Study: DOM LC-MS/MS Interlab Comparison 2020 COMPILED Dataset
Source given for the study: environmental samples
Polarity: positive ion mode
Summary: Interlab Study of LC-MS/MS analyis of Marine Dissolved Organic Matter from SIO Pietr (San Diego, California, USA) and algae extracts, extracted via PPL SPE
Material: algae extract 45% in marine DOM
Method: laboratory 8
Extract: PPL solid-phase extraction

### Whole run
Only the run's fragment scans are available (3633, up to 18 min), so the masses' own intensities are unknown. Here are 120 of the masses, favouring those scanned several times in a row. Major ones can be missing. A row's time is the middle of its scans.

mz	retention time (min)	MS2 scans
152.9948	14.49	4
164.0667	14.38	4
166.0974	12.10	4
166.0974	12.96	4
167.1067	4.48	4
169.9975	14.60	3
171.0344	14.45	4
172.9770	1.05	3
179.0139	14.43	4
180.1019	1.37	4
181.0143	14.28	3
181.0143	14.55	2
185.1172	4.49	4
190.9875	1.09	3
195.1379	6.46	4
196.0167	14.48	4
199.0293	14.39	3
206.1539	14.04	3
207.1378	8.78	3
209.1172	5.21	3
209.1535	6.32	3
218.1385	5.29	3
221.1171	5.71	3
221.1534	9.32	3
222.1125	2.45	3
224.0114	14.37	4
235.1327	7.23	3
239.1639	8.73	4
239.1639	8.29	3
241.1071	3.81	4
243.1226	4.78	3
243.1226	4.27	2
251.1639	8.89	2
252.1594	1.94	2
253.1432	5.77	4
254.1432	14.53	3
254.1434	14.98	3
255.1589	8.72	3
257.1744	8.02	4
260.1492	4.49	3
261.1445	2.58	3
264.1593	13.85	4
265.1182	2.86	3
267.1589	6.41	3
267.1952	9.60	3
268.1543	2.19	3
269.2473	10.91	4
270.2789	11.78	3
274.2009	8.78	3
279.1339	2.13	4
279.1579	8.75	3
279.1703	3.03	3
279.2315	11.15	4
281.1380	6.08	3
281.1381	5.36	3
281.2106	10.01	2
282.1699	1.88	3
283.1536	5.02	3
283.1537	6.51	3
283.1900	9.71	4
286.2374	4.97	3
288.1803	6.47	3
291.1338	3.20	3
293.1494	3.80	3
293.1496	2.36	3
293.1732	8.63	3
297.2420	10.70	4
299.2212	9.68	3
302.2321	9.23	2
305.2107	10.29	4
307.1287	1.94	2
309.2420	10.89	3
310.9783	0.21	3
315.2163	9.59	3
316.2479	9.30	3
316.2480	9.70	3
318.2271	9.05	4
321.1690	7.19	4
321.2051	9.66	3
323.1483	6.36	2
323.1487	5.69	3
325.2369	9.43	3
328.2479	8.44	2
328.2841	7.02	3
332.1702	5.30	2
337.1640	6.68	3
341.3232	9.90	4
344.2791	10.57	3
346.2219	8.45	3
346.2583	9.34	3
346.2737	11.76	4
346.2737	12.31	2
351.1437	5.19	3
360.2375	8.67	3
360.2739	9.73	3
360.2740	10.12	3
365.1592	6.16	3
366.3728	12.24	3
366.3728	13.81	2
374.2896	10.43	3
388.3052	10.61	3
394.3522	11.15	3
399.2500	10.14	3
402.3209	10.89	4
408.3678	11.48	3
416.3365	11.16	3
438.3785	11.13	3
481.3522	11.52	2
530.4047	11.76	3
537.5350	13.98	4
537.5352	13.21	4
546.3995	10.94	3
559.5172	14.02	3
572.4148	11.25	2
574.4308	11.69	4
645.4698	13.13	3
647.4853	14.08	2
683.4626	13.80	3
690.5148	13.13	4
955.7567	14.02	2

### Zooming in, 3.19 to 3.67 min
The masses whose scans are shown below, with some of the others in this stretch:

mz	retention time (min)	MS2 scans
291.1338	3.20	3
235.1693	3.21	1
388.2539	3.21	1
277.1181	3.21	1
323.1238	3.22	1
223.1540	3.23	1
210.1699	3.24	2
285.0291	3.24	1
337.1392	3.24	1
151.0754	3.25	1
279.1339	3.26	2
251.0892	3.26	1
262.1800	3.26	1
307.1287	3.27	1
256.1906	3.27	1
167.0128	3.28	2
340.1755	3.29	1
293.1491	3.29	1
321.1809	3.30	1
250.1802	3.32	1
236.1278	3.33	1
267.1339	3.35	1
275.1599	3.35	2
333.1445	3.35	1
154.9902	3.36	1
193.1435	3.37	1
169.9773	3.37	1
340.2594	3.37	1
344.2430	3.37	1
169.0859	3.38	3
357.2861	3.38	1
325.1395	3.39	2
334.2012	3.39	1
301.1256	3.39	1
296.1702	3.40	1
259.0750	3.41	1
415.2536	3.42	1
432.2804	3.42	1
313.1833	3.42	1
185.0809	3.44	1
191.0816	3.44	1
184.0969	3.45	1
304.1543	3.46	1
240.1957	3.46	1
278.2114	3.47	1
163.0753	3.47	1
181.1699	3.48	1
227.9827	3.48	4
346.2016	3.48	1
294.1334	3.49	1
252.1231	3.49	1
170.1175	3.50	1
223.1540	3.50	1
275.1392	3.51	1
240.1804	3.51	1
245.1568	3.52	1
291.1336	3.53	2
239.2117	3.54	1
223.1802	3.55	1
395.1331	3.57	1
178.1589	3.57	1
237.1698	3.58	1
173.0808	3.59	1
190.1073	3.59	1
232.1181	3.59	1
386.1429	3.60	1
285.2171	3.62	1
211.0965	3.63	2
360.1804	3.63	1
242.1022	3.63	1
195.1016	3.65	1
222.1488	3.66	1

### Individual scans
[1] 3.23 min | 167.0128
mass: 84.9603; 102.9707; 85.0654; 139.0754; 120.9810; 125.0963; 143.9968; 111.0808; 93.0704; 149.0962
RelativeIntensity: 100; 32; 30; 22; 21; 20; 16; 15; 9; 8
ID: Reads as calcium adduct ion (CaC5H7N2O2+).

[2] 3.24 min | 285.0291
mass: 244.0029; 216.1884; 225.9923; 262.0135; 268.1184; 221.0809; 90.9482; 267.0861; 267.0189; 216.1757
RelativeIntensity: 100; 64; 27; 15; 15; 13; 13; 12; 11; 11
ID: Precursor loses H2O to 267.0189.

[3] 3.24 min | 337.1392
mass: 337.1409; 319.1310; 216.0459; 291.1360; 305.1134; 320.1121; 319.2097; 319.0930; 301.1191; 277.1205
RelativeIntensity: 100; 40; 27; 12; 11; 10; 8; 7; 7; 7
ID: Likely formula C16H20N2O6 ([M+H]+, ion C16H21N2O6+).

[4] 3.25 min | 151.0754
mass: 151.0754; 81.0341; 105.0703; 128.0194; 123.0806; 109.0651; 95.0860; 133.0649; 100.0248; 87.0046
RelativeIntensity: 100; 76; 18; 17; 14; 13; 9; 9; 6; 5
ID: Ion formula C9H11O2+; adduct and structure open.
Annotated peaks:
81.0341: C5H5O+ (loss of C4H6O)
95.0860: C7H11+ (loss of C2O2)
105.0703: C8H9+ (loss of CH2O2)
109.0651: C7H9O+ (loss of C2H2O)
123.0806: C8H11O+ (loss of CO)
133.0649: C9H9O+ (loss of H2O)
151.0754: precursor

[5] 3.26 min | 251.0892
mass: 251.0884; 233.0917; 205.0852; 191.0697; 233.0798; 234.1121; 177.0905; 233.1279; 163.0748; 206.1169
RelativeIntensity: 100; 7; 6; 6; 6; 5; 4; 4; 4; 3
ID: Ion formula probably C11H16NaO5+. This ion alone may not settle the call.

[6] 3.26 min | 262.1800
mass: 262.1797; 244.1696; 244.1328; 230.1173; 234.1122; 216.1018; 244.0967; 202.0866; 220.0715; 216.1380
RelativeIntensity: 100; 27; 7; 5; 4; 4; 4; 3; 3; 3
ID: Likely formula C16H23NO2 ([M+H]+, ion C16H24NO2+).

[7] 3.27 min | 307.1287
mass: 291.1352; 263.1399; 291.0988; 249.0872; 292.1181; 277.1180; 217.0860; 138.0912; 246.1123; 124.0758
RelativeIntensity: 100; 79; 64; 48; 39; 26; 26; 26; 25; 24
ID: Ion formula probably C15H19N2O5+.
Annotated peaks:
124.0758: C7H10NO+
138.0912: C8H12NO+
217.0860: C13H13O3+ (loss of C2H6N2O2)
246.1123: C14H16NO3+ (loss of CH3NO2)
249.0872: C12H13N2O4+ (loss of C3H6O)
263.1399: C14H19N2O3+ (loss of CO2)
277.1180: C14H17N2O4+ (loss of CH2O)
291.0988: C14H15N2O5+ (loss of CH4)
Ranked candidates for C15H18N2O5 [M+H]+:
Carbobenzoxyglycyl-proline, O=C(NCC(=O)N1CCCC1C(=O)O)OCc1ccccc1: 0.12
COc1cc(OC)c2c(c1)C(=O)NN1C(=O)OC(C)(C)C21C: 0.05
none of these: 0.83

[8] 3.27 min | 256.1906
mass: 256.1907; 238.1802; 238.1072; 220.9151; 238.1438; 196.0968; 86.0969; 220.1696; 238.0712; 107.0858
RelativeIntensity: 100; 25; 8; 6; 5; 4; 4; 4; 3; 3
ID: Ion formula C14H26NO3+; adduct and structure open.
Annotated peaks:
86.0969: C5H12N+
107.0858: C8H11+
220.1696: C14H22NO+ (loss of 2 H2O)
238.1802: C14H24NO2+ (loss of H2O)
256.1907: precursor

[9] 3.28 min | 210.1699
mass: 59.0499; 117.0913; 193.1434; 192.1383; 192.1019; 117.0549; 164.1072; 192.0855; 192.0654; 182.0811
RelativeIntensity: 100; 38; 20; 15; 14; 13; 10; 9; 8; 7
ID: Ion formula probably C9H24NO4+.
Annotated peaks:
59.0499: C3H7O+
117.0913: C6H13O2+
193.1434: C9H21O4+ (loss of NH3)
Ranked candidates for C9H20O4 [M+NH4]+:
2-[2-(2-hydroxypropoxy)propoxy]propan-1-ol, CC(O)COC(C)COC(C)CO: 0.15
none of these: 0.85

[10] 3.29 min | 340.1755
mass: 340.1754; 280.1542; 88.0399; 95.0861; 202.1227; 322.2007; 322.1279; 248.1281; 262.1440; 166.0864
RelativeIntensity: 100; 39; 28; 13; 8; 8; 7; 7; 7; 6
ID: Likely formula C17H25NO6 ([M+H]+, ion C17H26NO6+).
Annotated peaks:
88.0399: C3H6NO2+
95.0861: C7H11+
166.0864: C9H12NO2+
202.1227: C13H16NO+
248.1281: C14H18NO3+ (loss of C3H8O3)
262.1440: C15H20NO3+ (loss of C2H6O3)
280.1542: C15H22NO4+ (loss of C2H4O2)
340.1754: precursor

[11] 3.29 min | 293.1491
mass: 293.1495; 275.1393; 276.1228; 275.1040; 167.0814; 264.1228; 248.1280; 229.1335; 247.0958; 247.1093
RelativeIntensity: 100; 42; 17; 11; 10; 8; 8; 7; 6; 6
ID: Likely formula C15H20N2O4 ([M+H]+, ion C15H21N2O4+).
Annotated peaks:
167.0814: C8H11N2O2+
229.1335: C14H17N2O+ (loss of CH2O2 + H2O)
247.1093: C13H15N2O3+ (loss of C2H6O)
248.1280: C14H18NO3+ (loss of CH3NO)
264.1228: C14H18NO4+ (loss of CH3N)
275.1393: C15H19N2O3+ (loss of H2O)
276.1228: C15H18NO4+ (loss of NH3)
293.1495: precursor
Ranked candidates for C15H20N2O4 [M+H]+:
Epiderstatin, CC1CC(C)C(O)=NC1=CC(=O)CC1CC(=O)N=C(O)C1: 0.19
Bripiodionen, CC(C)C1OC(=C2C(=O)C(CC(N)=O)N=C2O)C=CC1C: 0.18
CC1(C)CC(=O)C(C(=N)CC2CC(=O)NC(=O)C2)=C(O)C1: 0.07
CC1CC(C)C(O)=C(C(=N)CC2CC(=O)NC(=O)C2)C1=O: 0.07
none of these: 0.49

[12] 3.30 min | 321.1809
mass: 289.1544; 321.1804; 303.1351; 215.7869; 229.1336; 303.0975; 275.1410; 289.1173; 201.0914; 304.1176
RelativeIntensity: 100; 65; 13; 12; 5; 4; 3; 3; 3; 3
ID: Reads as metal adduct ion.

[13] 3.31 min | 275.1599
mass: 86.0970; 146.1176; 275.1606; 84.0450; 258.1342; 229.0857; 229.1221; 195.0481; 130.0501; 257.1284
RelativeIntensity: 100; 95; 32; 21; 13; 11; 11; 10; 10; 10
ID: Likely formula C12H22N2O5 ([M+H]+, ion C12H23N2O5+).
Annotated peaks:
84.0450: C4H6NO+
86.0970: C5H12N+
130.0501: C5H8NO3+
146.1176: C7H16NO2+
258.1342: C12H20NO5+ (loss of NH3)
275.1606: precursor

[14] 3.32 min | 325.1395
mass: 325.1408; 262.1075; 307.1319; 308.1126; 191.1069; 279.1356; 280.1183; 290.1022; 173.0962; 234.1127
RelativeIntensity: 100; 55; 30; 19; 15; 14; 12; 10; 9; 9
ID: Reads as calcium adduct ion (CaC12H26N2O4Na+).

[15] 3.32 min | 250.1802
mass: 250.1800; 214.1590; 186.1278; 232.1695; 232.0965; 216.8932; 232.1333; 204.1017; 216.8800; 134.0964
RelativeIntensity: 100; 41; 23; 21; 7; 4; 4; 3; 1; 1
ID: Likely formula C15H23NO2 ([M+H]+, ion C15H24NO2+).
Annotated peaks:
186.1278: C13H16N+
214.1590: C15H20N+ (loss of 2 H2O)
232.1695: C15H22NO+ (loss of H2O)
250.1800: precursor

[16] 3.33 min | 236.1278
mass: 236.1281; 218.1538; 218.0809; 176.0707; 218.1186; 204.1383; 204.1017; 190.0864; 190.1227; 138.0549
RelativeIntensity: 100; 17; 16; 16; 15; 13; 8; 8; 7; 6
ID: Ion formula probably C13H18NO3+.
Annotated peaks:
138.0549: C7H8NO2+ (loss of C6H10O)
176.0707: C10H10NO2+ (loss of C3H8O)
190.0864: C11H12NO2+ (loss of C2H6O)
190.1227: C12H16NO+ (loss of CH2O2)
204.1017: C12H14NO2+ (loss of CH4O)
218.1186: C13H16NO2+ (loss of H2O)
236.1281: precursor

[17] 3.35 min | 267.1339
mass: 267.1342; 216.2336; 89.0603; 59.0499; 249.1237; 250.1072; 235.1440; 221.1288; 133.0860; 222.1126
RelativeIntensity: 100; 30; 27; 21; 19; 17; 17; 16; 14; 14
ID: Ion formula probably C13H19N2O4+.
Annotated peaks:
59.0499: C3H7O+
89.0603: C4H9O2+
133.0860: C6H13O3+
221.1288: C12H17N2O2+ (loss of CH2O2)
222.1126: C12H16NO3+ (loss of CH3NO)
249.1237: C13H17N2O3+ (loss of H2O)
250.1072: C13H16NO4+ (loss of NH3)
267.1342: precursor

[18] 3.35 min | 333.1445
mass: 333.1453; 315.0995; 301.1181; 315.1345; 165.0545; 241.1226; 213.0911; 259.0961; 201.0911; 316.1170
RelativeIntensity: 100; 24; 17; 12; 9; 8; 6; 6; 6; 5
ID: Ion formula probably C17H21N2O5+. This scan alone may not settle the call.
Annotated peaks:
165.0545: C9H9O3+
201.0911: C13H13O2+
213.0911: C14H13O2+
241.1226: C16H17O2+ (loss of CH4N2O3)
259.0961: C15H15O4+ (loss of C2H6N2O)
301.1181: C16H17N2O4+ (loss of CH4O)
315.1345: C17H19N2O4+ (loss of H2O)
333.1453: precursor

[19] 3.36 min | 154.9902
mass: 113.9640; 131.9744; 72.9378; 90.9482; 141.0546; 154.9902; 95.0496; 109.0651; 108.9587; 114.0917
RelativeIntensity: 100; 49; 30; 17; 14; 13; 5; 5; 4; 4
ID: Reads as inorganic or metal-containing ion.

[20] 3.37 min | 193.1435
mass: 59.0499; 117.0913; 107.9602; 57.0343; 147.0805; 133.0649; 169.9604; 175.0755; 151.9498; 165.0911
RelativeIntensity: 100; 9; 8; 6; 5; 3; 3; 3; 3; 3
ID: Likely formula C9H20O4 ([M+H]+, ion C9H21O4+).
Annotated peaks:
57.0343: C3H5O+
59.0499: C3H7O+
117.0913: C6H13O2+ (loss of C3H8O2)
Ranked candidates for C9H20O4 [M+H]+:
2-[2-(2-hydroxypropoxy)propoxy]propan-1-ol, CC(O)COC(C)COC(C)CO: 0.33
3-[3-(3-hydroxypropoxy)propoxy]propan-1-ol, OCCCOCCCOCCCO: 0.07
none of these: 0.60

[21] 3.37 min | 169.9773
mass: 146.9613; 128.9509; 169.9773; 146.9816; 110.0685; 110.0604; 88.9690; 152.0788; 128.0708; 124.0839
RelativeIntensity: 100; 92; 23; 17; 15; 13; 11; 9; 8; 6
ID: Reads as inorganic or metal-containing ion.

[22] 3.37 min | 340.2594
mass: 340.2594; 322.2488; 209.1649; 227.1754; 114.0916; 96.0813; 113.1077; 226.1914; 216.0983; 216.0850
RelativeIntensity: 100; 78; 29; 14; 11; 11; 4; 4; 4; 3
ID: Likely O=C1CCCCCNC(=O)CCCCCNC(=O)CCCCCN1 (C18H33N3O3, [M+H]+).
Annotated peaks:
96.0813: C6H10N+
113.1077: C6H13N2+
114.0916: C6H12NO+
209.1649: C12H21N2O+
226.1914: C12H24N3O+
227.1754: C12H23N2O2+
322.2488: C18H32N3O2+ (loss of H2O)
340.2594: precursor
Ranked candidates for C18H33N3O3 [M+H]+:
O=C1CCCCCNC(=O)CCCCCNC(=O)CCCCCN1: 0.75
none of these: 0.25

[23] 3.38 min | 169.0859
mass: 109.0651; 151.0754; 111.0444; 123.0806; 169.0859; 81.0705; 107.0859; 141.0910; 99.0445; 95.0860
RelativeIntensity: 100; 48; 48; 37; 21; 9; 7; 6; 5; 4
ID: Level 3: related to the [M+H-H2O]+ ion of 3-hydroxy-4,6-nonadienoic acid, CCC=CC=CC(O)CC(=O)O, with +O (+15.9949 Da). That gives C9H13O3+. The scaffold is a hypothesis.
Annotated peaks:
81.0705: C6H9+ (loss of C3H4O3)
99.0445: C5H7O2+ (loss of C4H6O)
107.0859: C8H11+ (loss of CH2O3)
109.0651: C7H9O+ (loss of C2H4O2)
111.0444: C6H7O2+ (loss of C3H6O)
123.0806: C8H11O+ (loss of CH2O2)
151.0754: C9H11O2+ (loss of H2O)
169.0859: precursor

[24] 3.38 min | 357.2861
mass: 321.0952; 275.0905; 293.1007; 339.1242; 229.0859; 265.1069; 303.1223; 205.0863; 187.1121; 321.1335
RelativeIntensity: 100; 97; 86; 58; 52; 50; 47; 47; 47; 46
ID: Ion formula probably C18H37N4O3+. This ion alone may not settle the call. Much of the strong signal is not assigned to this ion.

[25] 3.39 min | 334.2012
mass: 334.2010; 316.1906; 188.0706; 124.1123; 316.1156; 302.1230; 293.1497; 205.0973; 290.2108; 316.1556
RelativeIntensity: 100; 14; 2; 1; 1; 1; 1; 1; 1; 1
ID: Likely formula C19H27NO4 ([M+H]+, ion C19H28NO4+).
Annotated peaks:
124.1123: C8H14N+
188.0706: C11H10NO2+
290.2108: C18H28NO2+ (loss of CO2)
316.1906: C19H26NO3+ (loss of H2O)
334.2010: precursor
Ranked candidates for C19H27NO4 [M+H]+:
Drotebanol, COc1ccc2c(c1OC)C13CCN(C)C(C2)C1(O)CCC(O)C3: 0.47
CC1CN2C(=O)C3CCCC4(O)C(O)CCC45C(=O)C1CC2C35C: 0.04
O=C1CC2C3CCC4CCN5CCC4(C3CCC2(C(=O)O)C1)C5O (in silico): 0.03
none of these: 0.46

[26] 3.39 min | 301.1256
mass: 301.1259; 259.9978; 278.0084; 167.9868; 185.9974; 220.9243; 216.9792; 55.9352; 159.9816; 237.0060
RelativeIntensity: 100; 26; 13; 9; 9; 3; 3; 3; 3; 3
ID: Ion formula probably C12H22NaO7+. This ion alone may not settle the call.

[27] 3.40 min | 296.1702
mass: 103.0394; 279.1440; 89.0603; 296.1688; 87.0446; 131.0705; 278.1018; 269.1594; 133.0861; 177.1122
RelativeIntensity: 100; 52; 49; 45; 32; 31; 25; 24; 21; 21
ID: [M+NH4]+ of C12H22O7; best candidate, uncertain: 1,4,7,10,13,16-hexaoxacyclooctadecan-2-one, O=C1COCCOCCOCCOCCOCCO1.
Annotated peaks:
87.0446: C4H7O2+
89.0603: C4H9O2+
103.0394: C4H7O3+
131.0705: C6H11O3+
133.0861: C6H13O3+
177.1122: C8H17O4+
269.1594: C11H25O7+ (loss of HCN)
279.1440: C12H23O7+ (loss of NH3)
296.1688: precursor
Ranked candidates for C12H22O7 [M+NH4]+:
1,4,7,10,13,16-hexaoxacyclooctadecan-2-one, O=C1COCCOCCOCCOCCOCCO1: 0.64
none of these: 0.36

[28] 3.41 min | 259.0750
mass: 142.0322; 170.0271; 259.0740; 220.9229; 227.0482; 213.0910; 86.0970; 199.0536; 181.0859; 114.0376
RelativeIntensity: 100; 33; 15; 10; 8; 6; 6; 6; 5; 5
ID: Likely formula C10H14N2O4S ([M+H]+, ion C10H15N2O4S+).
Annotated peaks:
86.0970: C5H12N+
114.0376: C5H8NS+
142.0322: C6H8NOS+
170.0271: C7H8NO2S+ (loss of C3H7NO2)
181.0859: C10H13O3+ (loss of H2N2OS)
199.0536: C8H11N2O2S+ (loss of C2H4O2)
227.0482: C9H11N2O3S+ (loss of CH4O)
259.0740: precursor

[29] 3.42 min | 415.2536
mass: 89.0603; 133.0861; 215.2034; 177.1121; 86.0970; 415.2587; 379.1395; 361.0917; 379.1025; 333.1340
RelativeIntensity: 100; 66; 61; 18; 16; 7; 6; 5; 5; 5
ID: By mass alone: 133.0861 C6H13O3+, 89.0603 C4H9O2+, 86.0970 C5H12N+. Often a marker: 133.0861 (polyethylene glycol unit), 89.0603 (polyethylene glycol unit), 86.0970 (leucine or isoleucine immonium); isomers are possible.

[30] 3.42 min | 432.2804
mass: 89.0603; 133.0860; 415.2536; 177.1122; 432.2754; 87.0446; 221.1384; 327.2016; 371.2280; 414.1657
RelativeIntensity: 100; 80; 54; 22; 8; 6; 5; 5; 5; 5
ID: Likely Nonaethylene glycol, OCCOCCOCCOCCOCCOCCOCCOCCOCCO (C18H38O10, [M+NH4]+). Likely class: Organooxygen compounds.
Annotated peaks:
87.0446: C4H7O2+
89.0603: C4H9O2+ (piece *CCOCCO)
133.0860: C6H13O3+ (piece *CCOCCOCCO)
177.1122: C8H17O4+ (piece *CCOCCOCCOCCO)
221.1384: C10H21O5+ (piece *CCOCCOCCOCCOCCO)
327.2016: C14H31O8+ (piece *OCCOCCOCCOCCOCCOCCOCCO)
371.2280: C16H35O9+ (piece *OCCOCCOCCOCCOCCOCCOCCOCCO)
415.2536: C18H39O10+ (loss of NH3)
Ranked candidates for C18H38O10 [M+NH4]+:
Nonaethylene glycol, OCCOCCOCCOCCOCCOCCOCCOCCOCCO: 0.87
none of these: 0.13

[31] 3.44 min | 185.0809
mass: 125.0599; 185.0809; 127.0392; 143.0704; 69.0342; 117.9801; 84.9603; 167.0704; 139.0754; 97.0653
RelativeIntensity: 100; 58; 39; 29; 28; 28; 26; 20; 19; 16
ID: Likely formula C9H12O4 ([M+H]+, ion C9H13O4+).
Annotated peaks:
69.0342: C4H5O+
97.0653: C6H9O+ (loss of C3H4O3)
125.0599: C7H9O2+ (loss of C2H4O2)
127.0392: C6H7O3+ (loss of C3H6O)
139.0754: C8H11O2+ (loss of CH2O2)
143.0704: C7H11O3+ (loss of C2H2O)
167.0704: C9H11O3+ (loss of H2O)
185.0809: precursor

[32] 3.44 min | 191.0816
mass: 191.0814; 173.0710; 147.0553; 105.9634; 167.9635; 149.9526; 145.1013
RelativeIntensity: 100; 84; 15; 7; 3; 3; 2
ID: Likely formula C10H10N2O2 ([M+H]+, ion C10H11N2O2+).
Annotated peaks:
147.0553: C8H7N2O+ (loss of C2H4O)
173.0710: C10H9N2O+ (loss of H2O)
191.0814: precursor
Ranked candidates for C10H10N2O2 [M+H]+:
Procodazole, O=C(O)CCc1nc2ccccc2[nH]1: 0.24
2-[(1S)-1-hydroxyethyl]-1H-quinazolin-4-one, CC(O)c1nc(O)c2ccccc2n1: 0.03
none of these: 0.73

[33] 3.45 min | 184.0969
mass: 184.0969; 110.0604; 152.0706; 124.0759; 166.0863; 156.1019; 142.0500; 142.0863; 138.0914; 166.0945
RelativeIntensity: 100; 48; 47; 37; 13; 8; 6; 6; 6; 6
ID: Likely formula C9H13NO3 ([M+H]+, ion C9H14NO3+).
Annotated peaks:
110.0604: C6H8NO+ (loss of C3H6O2)
124.0759: C7H10NO+ (loss of C2H4O2)
138.0914: C8H12NO+ (loss of CH2O2)
142.0500: C6H8NO3+ (loss of C3H6)
142.0863: C7H12NO2+ (loss of C2H2O)
152.0706: C8H10NO2+ (loss of CH4O)
156.1019: C8H14NO2+ (loss of CO)
166.0863: C9H12NO2+ (loss of H2O)
184.0969: precursor

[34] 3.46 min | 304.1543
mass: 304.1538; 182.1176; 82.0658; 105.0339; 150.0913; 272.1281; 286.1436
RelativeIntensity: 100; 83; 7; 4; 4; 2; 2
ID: Cocaine, C17H21NO4, [M+H]+, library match (level 2). SMILES c1cccc(C(=O)OC2CC3CCC(C2C(=O)OC)N3C)c1.
Annotated peaks:
82.0658: C5H8N+
105.0339: C7H5O+ benzoyl
150.0913: C9H12NO+
182.1176: C10H16NO2+ (piece *C1CC2CCC(C1C(=O)OC)N2C)
272.1281: C16H18NO3+ (loss of CH4O)
304.1538: precursor

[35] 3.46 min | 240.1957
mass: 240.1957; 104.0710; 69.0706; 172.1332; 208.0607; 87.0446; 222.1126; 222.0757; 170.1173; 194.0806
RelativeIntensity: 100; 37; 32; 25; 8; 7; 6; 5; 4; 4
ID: Likely formula C14H25NO2 ([M+H]+, ion C14H26NO2+).
Annotated peaks:
69.0706: C5H9+
87.0446: C4H7O2+
104.0710: C4H10NO2+
170.1173: C9H16NO2+ (loss of C5H10)
172.1332: C9H18NO2+ (loss of C5H8)
240.1957: precursor

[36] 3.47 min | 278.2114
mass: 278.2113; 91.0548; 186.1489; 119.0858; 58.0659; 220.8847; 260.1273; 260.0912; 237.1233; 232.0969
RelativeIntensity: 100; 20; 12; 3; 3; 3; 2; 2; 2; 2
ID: Ion formula C17H28NO2+; adduct and structure open.
Annotated peaks:
58.0659: C3H8N+
91.0548: C7H7+
119.0858: C9H11+
186.1489: C10H20NO2+ (loss of C7H8)
278.2113: precursor
Ranked candidates:
C[N+](C)(CCCCCCCC(=O)O)Cc1ccccc1 as [M]+ (in silico): 0.11
10-(benzylamino)decanoic acid, O=C(O)CCCCCCCCCNCc1ccccc1 as [M+H]+: 0.05
none of these: 0.84

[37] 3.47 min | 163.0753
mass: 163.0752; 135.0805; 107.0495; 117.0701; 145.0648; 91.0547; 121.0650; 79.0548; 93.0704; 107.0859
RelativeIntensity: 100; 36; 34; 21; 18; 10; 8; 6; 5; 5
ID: Ion formula C10H11O2+; adduct and structure open. Possibly formed in the source.
Annotated peaks:
79.0548: C6H7+ (loss of C4H4O2)
91.0547: C7H7+ (loss of C3H4O2)
93.0704: C7H9+ (loss of C3H2O2)
107.0495: C7H7O+ (loss of C3H4O)
107.0859: C8H11+ (loss of C2O2)
117.0701: C9H9+ (loss of CH2O2)
121.0650: C8H9O+ (loss of C2H2O)
135.0805: C9H11O+ (loss of CO)
145.0648: C10H9O+ (loss of H2O)
163.0752: precursor

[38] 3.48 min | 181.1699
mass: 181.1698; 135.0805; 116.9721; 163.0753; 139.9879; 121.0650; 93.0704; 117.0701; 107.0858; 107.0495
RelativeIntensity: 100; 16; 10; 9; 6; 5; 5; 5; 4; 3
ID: By mass alone: 107.0858 C8H11+, 93.0704 C7H9+.

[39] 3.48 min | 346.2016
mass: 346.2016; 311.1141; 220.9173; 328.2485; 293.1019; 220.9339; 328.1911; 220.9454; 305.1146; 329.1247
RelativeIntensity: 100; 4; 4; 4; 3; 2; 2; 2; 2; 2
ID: Precursor loses H2O to 328.1911.

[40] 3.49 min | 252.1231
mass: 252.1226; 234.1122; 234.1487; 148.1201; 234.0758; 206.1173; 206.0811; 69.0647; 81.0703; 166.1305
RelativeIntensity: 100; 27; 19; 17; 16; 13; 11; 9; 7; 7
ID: Ion formula C13H18NO4+; adduct and structure open.
Annotated peaks:
81.0703: C6H9+
206.0811: C11H12NO3+ (loss of C2H6O)
206.1173: C12H16NO2+ (loss of CH2O2)
234.1122: C13H16NO3+ (loss of H2O)
252.1226: precursor

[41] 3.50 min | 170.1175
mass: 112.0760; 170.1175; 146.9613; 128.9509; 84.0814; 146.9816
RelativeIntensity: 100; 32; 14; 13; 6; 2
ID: Likely formula C9H15NO2 ([M+H]+, ion C9H16NO2+).
Annotated peaks:
84.0814: C5H10N+ (loss of C4H6O2)
112.0760: C6H10NO+ (loss of C3H6O)
170.1175: precursor

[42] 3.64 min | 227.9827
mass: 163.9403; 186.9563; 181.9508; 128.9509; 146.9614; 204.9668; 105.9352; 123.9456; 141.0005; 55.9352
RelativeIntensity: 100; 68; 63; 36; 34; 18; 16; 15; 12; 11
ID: Reads as inorganic or metal-containing ion.

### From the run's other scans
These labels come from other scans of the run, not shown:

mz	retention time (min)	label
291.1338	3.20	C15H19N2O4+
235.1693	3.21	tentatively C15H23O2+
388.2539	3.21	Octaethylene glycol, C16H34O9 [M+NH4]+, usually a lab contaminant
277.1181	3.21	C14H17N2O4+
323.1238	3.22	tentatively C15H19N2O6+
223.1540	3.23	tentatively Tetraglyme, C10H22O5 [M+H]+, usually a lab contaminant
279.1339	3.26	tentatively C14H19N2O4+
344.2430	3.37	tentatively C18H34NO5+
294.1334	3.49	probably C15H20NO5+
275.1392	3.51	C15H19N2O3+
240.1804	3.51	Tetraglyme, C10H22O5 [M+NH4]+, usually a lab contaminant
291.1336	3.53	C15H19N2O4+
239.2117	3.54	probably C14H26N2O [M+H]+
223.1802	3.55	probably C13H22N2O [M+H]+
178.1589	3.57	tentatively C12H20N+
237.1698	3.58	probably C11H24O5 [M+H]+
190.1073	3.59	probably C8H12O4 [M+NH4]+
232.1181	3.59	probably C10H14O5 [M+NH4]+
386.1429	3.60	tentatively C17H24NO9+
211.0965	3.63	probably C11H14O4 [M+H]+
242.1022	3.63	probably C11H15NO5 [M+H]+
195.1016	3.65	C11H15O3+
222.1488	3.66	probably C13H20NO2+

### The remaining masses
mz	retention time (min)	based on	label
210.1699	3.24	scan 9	tentatively C9H24NO4+
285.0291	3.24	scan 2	no label
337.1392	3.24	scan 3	probably C16H20N2O6 [M+H]+
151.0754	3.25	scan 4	C9H11O2+
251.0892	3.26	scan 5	tentatively C11H16NaO5+
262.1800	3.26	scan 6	probably C16H23NO2 [M+H]+
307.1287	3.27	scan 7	tentatively C15H19N2O5+
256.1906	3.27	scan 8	C14H26NO3+
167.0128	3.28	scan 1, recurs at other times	probably a calcium adduct ion (perhaps background, or a peak's tail)
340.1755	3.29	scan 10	probably C17H25NO6 [M+H]+
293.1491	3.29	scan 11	probably C15H20N2O4 [M+H]+
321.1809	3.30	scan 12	probably a metal adduct ion
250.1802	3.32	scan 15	probably C15H23NO2 [M+H]+
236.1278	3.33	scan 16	tentatively C13H18NO3+
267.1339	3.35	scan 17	tentatively C13H19N2O4+
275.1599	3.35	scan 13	probably C12H22N2O5 [M+H]+
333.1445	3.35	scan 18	tentatively C17H21N2O5+
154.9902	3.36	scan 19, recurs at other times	probably an inorganic or metal-containing ion (perhaps background, or a peak's tail)
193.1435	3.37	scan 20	probably C9H20O4 [M+H]+
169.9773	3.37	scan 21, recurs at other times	probably an inorganic or metal-containing ion (perhaps background, or a peak's tail)
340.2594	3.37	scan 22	likely O=C1CCCCCNC(=O)CCCCCNC(=O)CCCCCN1, C18H33N3O3 [M+H]+, usually a lab contaminant
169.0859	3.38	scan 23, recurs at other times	C9H13O3+ (perhaps background, or a peak's tail)
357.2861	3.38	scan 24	tentatively C18H37N4O3+ (the spectrum may be mixed)
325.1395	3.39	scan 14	probably a calcium adduct ion
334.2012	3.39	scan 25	probably C19H27NO4 [M+H]+
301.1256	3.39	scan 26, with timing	probably [M+Na]+ of the molecule that gives 296.1702 (tentatively 1,4,7,10,13,16-hexaoxacyclooctadecan-2-one), usually a lab contaminant
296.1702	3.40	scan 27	tentatively 1,4,7,10,13,16-hexaoxacyclooctadecan-2-one, C12H22O7 [M+NH4]+, usually a lab contaminant
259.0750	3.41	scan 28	probably C10H14N2O4S [M+H]+
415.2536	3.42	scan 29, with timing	probably [M+H]+ of the molecule that gives 432.2804 (likely Nonaethylene glycol), usually a lab contaminant
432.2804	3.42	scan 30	likely Nonaethylene glycol, C18H38O10 [M+NH4]+, usually a lab contaminant
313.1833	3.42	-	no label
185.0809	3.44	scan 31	probably C9H12O4 [M+H]+
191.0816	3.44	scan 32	probably C10H10N2O2 [M+H]+
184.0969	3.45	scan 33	probably C9H13NO3 [M+H]+
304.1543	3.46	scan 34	putatively Cocaine, C17H21NO4 [M+H]+
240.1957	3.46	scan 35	probably C14H25NO2 [M+H]+
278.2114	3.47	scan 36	C17H28NO2+
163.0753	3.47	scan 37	C10H11O2+
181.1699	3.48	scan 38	no label
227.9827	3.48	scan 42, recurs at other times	probably an inorganic or metal-containing ion (perhaps background, or a peak's tail)
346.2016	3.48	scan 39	no label
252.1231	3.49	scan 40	C13H18NO4+
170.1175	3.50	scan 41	probably C9H15NO2 [M+H]+
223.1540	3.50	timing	probably [M+H]+ of the molecule that gives 240.1804 (Tetraglyme), usually a lab contaminant
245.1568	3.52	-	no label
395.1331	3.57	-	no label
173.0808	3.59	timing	probably [M+H]+ of the molecule that gives 190.1073 (C8H12O4)
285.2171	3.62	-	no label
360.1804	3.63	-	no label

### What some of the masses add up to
- At 3.40 min, 2 masses probably come from one molecule, tentatively 1,4,7,10,13,16-hexaoxacyclooctadecan-2-one (C12H22O7), usually a lab contaminant: 296.1702 [M+NH4]+ and 301.1256 [M+Na]+.
- At 3.42 min, 2 masses probably come from one molecule, likely Nonaethylene glycol (C18H38O10), usually a lab contaminant: 432.2804 [M+NH4]+ and 415.2536 [M+H]+.
- At 3.51 min, 2 masses probably come from one molecule, Tetraglyme (C10H22O5), usually a lab contaminant: 240.1804 [M+NH4]+ and 223.1540 [M+H]+.
- At 3.59 min, 2 masses probably come from one molecule, C8H12O4: 190.1073 [M+NH4]+ and 173.0808 [M+H]+.